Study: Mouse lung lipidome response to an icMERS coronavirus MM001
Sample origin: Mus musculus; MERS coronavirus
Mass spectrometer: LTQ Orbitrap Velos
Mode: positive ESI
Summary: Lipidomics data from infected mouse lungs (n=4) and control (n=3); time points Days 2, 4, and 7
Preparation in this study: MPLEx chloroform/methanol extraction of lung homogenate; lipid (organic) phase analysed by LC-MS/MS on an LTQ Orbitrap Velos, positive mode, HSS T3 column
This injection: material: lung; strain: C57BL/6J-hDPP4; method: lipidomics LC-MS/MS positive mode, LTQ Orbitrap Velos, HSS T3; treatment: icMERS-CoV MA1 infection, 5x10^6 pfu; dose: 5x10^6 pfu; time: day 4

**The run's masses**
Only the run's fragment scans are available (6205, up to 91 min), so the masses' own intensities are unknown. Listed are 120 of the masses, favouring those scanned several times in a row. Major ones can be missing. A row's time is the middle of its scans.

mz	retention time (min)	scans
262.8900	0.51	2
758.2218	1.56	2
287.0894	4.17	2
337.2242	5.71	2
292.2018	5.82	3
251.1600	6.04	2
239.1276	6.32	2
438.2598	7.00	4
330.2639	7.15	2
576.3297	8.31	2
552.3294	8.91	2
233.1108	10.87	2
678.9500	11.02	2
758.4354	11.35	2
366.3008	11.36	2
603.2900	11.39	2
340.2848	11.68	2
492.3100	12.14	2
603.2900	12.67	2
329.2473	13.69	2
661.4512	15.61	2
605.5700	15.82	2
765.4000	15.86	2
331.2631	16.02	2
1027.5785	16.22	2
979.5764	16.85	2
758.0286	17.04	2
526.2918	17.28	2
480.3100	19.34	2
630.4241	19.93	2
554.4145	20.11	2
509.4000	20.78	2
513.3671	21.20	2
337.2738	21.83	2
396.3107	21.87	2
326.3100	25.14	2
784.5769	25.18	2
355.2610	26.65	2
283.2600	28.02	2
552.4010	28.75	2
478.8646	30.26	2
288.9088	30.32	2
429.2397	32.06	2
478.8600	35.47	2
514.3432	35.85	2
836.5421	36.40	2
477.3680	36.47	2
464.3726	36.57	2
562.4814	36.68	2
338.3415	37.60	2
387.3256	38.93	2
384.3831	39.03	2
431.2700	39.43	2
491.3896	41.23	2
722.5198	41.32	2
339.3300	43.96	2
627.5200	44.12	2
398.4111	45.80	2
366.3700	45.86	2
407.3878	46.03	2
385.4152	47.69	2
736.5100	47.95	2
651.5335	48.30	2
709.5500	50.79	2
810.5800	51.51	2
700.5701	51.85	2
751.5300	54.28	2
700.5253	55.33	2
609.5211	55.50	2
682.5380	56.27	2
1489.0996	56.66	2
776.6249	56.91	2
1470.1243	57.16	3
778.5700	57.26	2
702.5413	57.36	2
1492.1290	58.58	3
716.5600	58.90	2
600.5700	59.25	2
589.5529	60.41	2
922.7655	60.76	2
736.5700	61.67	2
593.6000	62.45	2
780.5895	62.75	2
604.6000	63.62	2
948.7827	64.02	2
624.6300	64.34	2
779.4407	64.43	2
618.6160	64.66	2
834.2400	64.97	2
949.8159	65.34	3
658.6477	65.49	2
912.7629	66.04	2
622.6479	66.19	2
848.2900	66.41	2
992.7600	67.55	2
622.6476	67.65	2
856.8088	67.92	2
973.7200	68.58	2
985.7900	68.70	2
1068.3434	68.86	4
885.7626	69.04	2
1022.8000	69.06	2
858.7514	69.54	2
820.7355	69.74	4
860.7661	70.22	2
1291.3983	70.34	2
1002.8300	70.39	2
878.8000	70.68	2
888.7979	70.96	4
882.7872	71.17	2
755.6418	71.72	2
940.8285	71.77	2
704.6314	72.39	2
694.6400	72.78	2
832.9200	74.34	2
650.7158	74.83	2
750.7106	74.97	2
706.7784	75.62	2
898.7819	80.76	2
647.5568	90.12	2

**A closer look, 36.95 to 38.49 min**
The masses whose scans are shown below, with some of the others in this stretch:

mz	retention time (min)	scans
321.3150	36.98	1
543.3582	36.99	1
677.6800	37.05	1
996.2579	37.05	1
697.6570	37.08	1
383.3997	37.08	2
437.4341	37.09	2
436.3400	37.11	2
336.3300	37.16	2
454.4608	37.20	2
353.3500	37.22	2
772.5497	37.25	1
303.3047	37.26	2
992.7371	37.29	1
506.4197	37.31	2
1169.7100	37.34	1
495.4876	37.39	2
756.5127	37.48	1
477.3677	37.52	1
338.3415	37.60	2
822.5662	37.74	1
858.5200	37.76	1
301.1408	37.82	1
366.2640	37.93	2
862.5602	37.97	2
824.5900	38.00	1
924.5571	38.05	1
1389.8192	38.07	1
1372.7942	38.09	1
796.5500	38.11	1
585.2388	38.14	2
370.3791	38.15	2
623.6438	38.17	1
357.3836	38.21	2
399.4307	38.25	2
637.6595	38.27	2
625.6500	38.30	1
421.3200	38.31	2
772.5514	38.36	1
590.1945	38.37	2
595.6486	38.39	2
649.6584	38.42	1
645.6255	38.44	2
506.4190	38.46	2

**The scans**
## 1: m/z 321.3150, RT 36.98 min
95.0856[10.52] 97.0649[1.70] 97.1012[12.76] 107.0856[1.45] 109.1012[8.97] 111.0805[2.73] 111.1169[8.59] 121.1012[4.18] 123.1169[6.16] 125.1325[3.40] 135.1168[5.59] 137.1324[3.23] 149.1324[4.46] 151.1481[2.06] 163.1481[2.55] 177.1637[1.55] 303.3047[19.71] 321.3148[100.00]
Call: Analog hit: Lactobacillic acid | CCCCCCC1CC1CCCCCCCCCC(=O)O | [M+H-H2O]+ | delta +42.0470 | +C3H6. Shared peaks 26, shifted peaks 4. Ion formula C22H41O+.
Peak formulas, by exact mass:
321.3148 C22H41O+ precursor
303.3047 C22H39+
177.1637 C13H21+
163.1481 C12H19+
151.1481 C11H19+
149.1324 C11H17+
137.1324 C10H17+
135.1168 C10H15+
125.1325 C9H17+
123.1169 C9H15+
121.1012 C9H13+
111.1169 C8H15+
111.0805 C7H11O+
109.1012 C8H13+
107.0856 C8H11+
97.1012 C7H13+
97.0649 C6H9O+
95.0856 C7H11+

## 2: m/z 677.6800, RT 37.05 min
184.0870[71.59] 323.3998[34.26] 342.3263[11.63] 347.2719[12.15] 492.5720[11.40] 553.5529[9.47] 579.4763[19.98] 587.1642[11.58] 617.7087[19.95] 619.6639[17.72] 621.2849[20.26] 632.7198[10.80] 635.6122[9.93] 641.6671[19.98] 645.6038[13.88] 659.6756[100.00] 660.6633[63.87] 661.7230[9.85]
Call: Ion formula probably C45H89O3+.

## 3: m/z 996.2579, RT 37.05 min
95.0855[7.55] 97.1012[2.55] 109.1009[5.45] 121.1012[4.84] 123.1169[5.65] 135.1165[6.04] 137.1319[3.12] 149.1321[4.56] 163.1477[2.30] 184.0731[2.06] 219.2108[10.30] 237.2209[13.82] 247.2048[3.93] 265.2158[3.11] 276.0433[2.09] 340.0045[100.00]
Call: Low-mass fragments fit 135.1165 C10H15+, 123.1169 C9H15+, 109.1009 C8H13+, 95.0855 C7H11+. No confident formula. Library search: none.

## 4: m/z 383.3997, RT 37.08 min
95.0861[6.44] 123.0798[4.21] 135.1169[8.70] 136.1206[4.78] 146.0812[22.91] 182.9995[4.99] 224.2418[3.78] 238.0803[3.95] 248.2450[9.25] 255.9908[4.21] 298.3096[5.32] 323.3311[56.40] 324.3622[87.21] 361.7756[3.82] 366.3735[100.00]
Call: Ion C24H51N2O+, likely [M+H]+ of C24H50N2O; structure open. Estimated probability 0.87.
Peak formulas, by exact mass:
366.3735 C24H48NO+
324.3622 C22H46N+
323.3311 C22H43O+
298.3096 C19H40NO+
135.1169 C10H15+
123.0798 C8H11O+
95.0861 C7H11+

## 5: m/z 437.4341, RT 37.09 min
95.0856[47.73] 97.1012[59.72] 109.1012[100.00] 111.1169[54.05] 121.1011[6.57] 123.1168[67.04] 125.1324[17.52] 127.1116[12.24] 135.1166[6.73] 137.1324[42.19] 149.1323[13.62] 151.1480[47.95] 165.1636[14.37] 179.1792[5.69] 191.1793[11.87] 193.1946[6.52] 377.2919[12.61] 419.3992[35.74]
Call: Ion C29H57O2+, likely [M+H]+ of C29H56O2; structure open. Estimated probability 0.86.
Peak formulas, by exact mass:
193.1946 C14H25+
191.1793 C14H23+
179.1792 C13H23+
165.1636 C12H21+
151.1480 C11H19+
149.1323 C11H17+
137.1324 C10H17+
135.1166 C10H15+
127.1116 C8H15O+
125.1324 C9H17+
123.1168 C9H15+
121.1011 C9H13+
111.1169 C8H15+
109.1012 C8H13+
97.1012 C7H13+
95.0856 C7H11+

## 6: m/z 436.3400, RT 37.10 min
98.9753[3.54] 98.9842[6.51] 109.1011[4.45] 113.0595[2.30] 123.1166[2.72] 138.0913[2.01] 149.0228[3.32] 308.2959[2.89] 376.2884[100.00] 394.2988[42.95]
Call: Ion formula probably C26H46NO4+. A better scan would help confirm this.

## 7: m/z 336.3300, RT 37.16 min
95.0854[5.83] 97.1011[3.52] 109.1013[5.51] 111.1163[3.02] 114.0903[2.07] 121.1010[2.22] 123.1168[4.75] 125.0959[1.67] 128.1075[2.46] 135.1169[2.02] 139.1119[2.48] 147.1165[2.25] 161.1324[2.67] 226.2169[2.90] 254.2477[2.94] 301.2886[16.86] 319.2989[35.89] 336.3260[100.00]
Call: Low-mass fragments fit 135.1169 C10H15+, 128.1075 C7H14NO+, 123.1168 C9H15+, 121.1010 C9H13+, 111.1163 C8H15+, 109.1013 C8H13+, 97.1011 C7H13+, 95.0854 C7H11+. No confident formula. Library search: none.

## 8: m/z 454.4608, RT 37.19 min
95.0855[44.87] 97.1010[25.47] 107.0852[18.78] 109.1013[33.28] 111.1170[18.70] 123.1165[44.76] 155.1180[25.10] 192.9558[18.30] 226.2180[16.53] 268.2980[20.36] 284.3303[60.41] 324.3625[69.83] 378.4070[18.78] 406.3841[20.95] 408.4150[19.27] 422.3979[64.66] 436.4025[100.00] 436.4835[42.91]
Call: Ion formula probably C29H60NO2+.

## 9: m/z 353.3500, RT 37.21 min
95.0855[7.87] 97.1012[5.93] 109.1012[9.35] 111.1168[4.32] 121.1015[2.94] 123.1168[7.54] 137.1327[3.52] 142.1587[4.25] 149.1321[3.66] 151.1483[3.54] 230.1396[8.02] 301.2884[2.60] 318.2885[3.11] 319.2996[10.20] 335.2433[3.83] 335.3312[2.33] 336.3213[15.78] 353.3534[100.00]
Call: Low-mass fragments fit 151.1483 C11H19+, 149.1321 C11H17+, 142.1587 C9H20N+, 137.1327 C10H17+, 123.1168 C9H15+, 121.1015 C9H13+, 111.1168 C8H15+, 109.1012 C8H13+, 97.1012 C7H13+, 95.0855 C7H11+. No confident formula. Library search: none.

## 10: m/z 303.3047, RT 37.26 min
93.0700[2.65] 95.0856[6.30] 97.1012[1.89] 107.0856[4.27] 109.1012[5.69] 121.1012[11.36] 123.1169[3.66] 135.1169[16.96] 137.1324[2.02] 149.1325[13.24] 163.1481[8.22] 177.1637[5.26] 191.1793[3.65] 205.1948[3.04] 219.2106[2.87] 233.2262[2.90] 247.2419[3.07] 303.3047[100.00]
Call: Composition C22H39+; not identified further. Estimated probability 1.00.
Ranked candidates for C22H38 [M+H]+:
CCC=CCC=CCC=CCC=CCCCCCCCCC (in silico), p=11%
other, p=89%
Peak formulas, by exact mass:
303.3047 C22H39+ precursor
247.2419 C18H31+
233.2262 C17H29+
219.2106 C16H27+
205.1948 C15H25+
191.1793 C14H23+
177.1637 C13H21+
163.1481 C12H19+
149.1325 C11H17+
137.1324 C10H17+
135.1169 C10H15+
123.1169 C9H15+
121.1012 C9H13+
109.1012 C8H13+
107.0856 C8H11+
97.1012 C7H13+
95.0856 C7H11+
93.0700 C7H9+

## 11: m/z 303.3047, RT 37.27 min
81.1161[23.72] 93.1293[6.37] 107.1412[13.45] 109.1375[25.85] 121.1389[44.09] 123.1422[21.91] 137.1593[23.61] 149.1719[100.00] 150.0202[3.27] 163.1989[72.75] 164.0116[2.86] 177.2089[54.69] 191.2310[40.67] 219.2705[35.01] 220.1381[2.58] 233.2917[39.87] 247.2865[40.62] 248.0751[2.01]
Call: Composition C22H39+; not identified further. A better scan would help confirm this. Some main peaks are unassigned, so the spectrum may be mixed.

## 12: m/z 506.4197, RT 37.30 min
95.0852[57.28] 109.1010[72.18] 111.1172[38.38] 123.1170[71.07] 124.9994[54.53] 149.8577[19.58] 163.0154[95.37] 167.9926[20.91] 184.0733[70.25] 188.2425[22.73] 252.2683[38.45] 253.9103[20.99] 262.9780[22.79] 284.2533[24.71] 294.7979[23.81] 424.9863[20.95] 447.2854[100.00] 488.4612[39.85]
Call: Low-mass fragments fit 123.1170 C9H15+, 111.1172 C8H15+, 109.1010 C8H13+, 95.0852 C7H11+. No confident formula. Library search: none.

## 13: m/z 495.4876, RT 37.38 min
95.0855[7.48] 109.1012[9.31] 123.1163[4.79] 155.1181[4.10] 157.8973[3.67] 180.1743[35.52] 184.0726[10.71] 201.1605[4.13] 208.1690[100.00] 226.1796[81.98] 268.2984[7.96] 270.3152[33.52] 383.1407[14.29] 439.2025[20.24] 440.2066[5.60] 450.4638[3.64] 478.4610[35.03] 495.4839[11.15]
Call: Composition C31H63N2O2+; not identified further. Estimated probability 0.98.
Peak formulas, by exact mass:
495.4839 C31H63N2O2+ precursor
478.4610 C31H60NO2+
270.3152 C18H40N+
268.2984 C18H38N+
226.1796 C13H24NO2+
208.1690 C13H22NO+
201.1605 C10H21N2O2+
180.1743 C12H22N+
155.1181 C8H15N2O+
123.1163 C9H15+
109.1012 C8H13+
95.0855 C7H11+

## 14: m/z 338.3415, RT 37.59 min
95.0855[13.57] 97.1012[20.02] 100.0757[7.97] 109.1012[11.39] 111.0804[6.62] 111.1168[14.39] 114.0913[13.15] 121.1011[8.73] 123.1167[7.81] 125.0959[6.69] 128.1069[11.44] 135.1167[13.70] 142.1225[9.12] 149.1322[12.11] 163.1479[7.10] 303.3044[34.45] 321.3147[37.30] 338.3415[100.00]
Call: Ion C22H44NO+, likely [M+H]+ of C22H43NO; structure open. Estimated probability 0.97. Class: Fatty Acyls.
Peak formulas, by exact mass:
338.3415 C22H44NO+ precursor
321.3147 C22H41O+
303.3044 C22H39+
163.1479 C12H19+
149.1322 C11H17+
142.1225 C8H16NO+
135.1167 C10H15+
128.1069 C7H14NO+
125.0959 C8H13O+
123.1167 C9H15+
121.1011 C9H13+
114.0913 C6H12NO+
111.1168 C8H15+
111.0804 C7H11O+
109.1012 C8H13+
100.0757 C5H10NO+
97.1012 C7H13+
95.0855 C7H11+

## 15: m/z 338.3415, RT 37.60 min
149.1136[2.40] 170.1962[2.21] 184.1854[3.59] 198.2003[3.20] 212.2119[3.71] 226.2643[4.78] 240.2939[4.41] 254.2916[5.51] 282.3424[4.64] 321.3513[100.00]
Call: Composition C22H44NO+; not identified further. A better scan would help confirm this. Some main peaks are unassigned, so the spectrum may be mixed.

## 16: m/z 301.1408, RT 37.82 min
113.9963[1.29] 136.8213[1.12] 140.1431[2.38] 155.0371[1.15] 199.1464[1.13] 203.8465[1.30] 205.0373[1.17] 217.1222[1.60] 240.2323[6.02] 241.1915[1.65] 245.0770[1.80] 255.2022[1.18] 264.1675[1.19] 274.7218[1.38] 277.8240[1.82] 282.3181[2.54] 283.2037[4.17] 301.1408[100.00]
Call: Ion formula probably C16H22NaO4+. The call may need more than this one scan.

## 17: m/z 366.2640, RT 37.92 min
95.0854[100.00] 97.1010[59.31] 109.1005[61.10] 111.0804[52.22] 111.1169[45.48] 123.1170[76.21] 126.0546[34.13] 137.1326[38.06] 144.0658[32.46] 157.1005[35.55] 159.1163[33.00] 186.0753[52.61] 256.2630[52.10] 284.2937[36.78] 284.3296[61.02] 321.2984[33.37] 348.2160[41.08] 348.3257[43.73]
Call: Low-mass fragments fit 159.1163 C12H15+, 144.0658 C6H10NO3+, 137.1326 C10H17+, 123.1170 C9H15+, 111.1169 C8H15+, 97.1010 C7H13+, 95.0854 C7H11+. Formula candidates: C21H36NO4+, score 0.50. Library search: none.

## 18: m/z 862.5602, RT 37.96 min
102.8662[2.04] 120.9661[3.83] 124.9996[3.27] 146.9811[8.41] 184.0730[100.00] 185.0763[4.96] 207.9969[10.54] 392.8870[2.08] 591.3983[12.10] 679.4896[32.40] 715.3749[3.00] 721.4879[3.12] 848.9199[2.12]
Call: Ion formula probably C48H81NO10P+. Estimated probability 0.82.
Ranked candidates for C48H80NO10P [M+H]+:
CCCCCC=CCC=CCC=CC=CC(=O)CCCC(=O)OC(COC(=O)CCCCCCCCc1oc(CCCCC)c(C)c1C)COP(=O)([O-])OCC[N+](C)(C)C, p=4%
CCCCCC=CCC=CCC=CC=CC(=O)CCCC(=O)OC(COC(=O)CCCCCCCCCCc1oc(CCC)c(C)c1C)COP(=O)([O-])OCC[N+](C)(C)C, p=4%
CCC=CC(O)CC=CC=CCC=CCC=CCCCC(=O)OC(COC(=O)CCCCCCCCc1oc(CCCCC)c(C)c1C)COP(=O)([O-])OCC[N+](C)(C)C, p=3%
CCCCCC=CCC=CCC=CC=CC(=O)CCCC(=O)OCC(COP(=O)([O-])OCC[N+](C)(C)C)OC(=O)CCCCCCCCc1oc(CCCCC)c(C)c1C, p=3%
other, p=86%
Peak formulas, by exact mass:
591.3983 C31H60O8P+
184.0730 C5H15NO4P+

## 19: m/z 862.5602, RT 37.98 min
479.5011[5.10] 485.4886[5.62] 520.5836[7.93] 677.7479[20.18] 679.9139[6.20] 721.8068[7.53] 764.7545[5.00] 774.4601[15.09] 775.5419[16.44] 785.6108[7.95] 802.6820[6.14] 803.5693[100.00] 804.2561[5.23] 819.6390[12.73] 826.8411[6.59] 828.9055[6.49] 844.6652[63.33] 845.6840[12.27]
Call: Ion formula probably C48H81NO10P+. A better scan would help confirm this.

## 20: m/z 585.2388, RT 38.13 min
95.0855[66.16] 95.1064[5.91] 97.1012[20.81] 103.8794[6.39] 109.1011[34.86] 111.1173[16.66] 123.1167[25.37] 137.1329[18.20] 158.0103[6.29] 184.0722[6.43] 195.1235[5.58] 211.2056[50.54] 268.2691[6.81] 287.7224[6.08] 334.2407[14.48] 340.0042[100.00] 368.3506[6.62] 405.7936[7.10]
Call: Low-mass fragments fit 137.1329 C10H17+, 123.1167 C9H15+, 111.1173 C8H15+, 109.1011 C8H13+, 97.1012 C7H13+, 95.0855 C7H11+. No confident formula. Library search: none.

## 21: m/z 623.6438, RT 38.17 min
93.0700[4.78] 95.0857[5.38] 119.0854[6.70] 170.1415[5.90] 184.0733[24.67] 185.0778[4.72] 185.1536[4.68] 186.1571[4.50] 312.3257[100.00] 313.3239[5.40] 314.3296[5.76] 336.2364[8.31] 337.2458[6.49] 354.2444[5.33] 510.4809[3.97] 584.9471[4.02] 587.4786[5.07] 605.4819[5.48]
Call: Possibly a dimer of the ion at 312.3257. Low-mass fragments fit 119.0854 C9H11+, 95.0857 C7H11+. No confident formula. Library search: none.

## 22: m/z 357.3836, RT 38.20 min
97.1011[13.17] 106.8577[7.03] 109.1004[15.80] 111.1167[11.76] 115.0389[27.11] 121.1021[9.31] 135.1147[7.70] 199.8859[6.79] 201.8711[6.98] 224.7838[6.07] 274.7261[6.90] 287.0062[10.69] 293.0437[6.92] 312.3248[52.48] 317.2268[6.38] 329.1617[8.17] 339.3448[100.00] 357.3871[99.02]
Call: Losses from the precursor: C2H7N to 312.3248. Low-mass fragments fit 121.1021 C9H13+, 115.0389 C5H7O3+, 111.1167 C8H15+, 97.1011 C7H13+. No confident formula. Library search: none.

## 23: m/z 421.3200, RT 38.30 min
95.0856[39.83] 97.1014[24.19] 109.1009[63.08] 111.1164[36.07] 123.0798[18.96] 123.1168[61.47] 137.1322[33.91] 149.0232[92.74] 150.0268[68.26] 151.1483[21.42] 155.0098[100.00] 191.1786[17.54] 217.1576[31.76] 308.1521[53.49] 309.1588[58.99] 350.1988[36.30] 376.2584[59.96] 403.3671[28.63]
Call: Low-mass fragments fit 151.1483 C11H19+, 137.1322 C10H17+, 123.1168 C9H15+, 111.1164 C8H15+, 109.1009 C8H13+, 97.1014 C7H13+, 95.0856 C7H11+. No confident formula. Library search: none.

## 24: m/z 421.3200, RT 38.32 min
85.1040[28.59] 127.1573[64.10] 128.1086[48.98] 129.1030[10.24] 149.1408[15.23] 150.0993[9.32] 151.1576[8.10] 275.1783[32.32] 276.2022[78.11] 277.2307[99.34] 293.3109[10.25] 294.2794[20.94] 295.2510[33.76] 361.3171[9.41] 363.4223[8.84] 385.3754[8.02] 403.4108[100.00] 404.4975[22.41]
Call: Low-mass fragments fit 149.1408 C5H17N4O+, 129.1030 C6H13N2O+. No confident formula. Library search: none.

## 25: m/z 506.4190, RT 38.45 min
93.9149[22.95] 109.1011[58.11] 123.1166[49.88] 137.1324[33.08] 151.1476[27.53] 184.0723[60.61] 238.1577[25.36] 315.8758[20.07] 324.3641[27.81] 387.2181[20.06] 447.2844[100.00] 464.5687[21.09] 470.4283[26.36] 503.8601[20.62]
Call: Low-mass fragments fit 151.1476 C11H19+, 137.1324 C10H17+, 123.1166 C9H15+, 109.1011 C8H13+. No confident formula. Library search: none.

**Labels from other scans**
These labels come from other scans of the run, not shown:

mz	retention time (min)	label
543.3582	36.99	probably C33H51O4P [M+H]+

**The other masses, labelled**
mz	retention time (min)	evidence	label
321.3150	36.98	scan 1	C22H41O+
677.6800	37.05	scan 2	tentatively C45H89O3+
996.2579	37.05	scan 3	unlabelled
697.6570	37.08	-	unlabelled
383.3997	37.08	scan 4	probably C24H50N2O [M+H]+
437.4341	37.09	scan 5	probably C29H56O2 [M+H]+
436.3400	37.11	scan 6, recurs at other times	tentatively C26H46NO4+ (perhaps background, or a peak's tail)
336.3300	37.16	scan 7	unlabelled
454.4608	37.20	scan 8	tentatively C29H60NO2+
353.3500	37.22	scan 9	unlabelled
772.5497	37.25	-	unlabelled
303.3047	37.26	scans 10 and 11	C22H39+
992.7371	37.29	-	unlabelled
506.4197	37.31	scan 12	unlabelled
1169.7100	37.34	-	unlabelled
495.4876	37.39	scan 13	C31H63N2O2+
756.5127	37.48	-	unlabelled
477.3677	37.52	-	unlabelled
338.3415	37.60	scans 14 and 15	probably C22H43NO [M+H]+
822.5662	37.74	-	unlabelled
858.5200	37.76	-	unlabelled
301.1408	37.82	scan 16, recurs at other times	tentatively C16H22NaO4+ (perhaps background, or a peak's tail)
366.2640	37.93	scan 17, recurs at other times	unlabelled (perhaps background, or a peak's tail)
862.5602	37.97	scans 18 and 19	tentatively C48H81NO10P+
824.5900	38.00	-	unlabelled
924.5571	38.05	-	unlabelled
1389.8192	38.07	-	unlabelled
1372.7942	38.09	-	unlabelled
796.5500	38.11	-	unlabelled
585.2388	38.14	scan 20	unlabelled
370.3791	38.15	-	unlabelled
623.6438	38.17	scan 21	unlabelled
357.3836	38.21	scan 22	unlabelled
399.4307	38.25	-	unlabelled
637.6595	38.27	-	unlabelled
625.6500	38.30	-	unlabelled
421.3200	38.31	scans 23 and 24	unlabelled
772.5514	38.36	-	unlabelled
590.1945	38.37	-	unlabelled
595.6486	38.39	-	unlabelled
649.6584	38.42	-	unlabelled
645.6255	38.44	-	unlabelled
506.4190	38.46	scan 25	unlabelled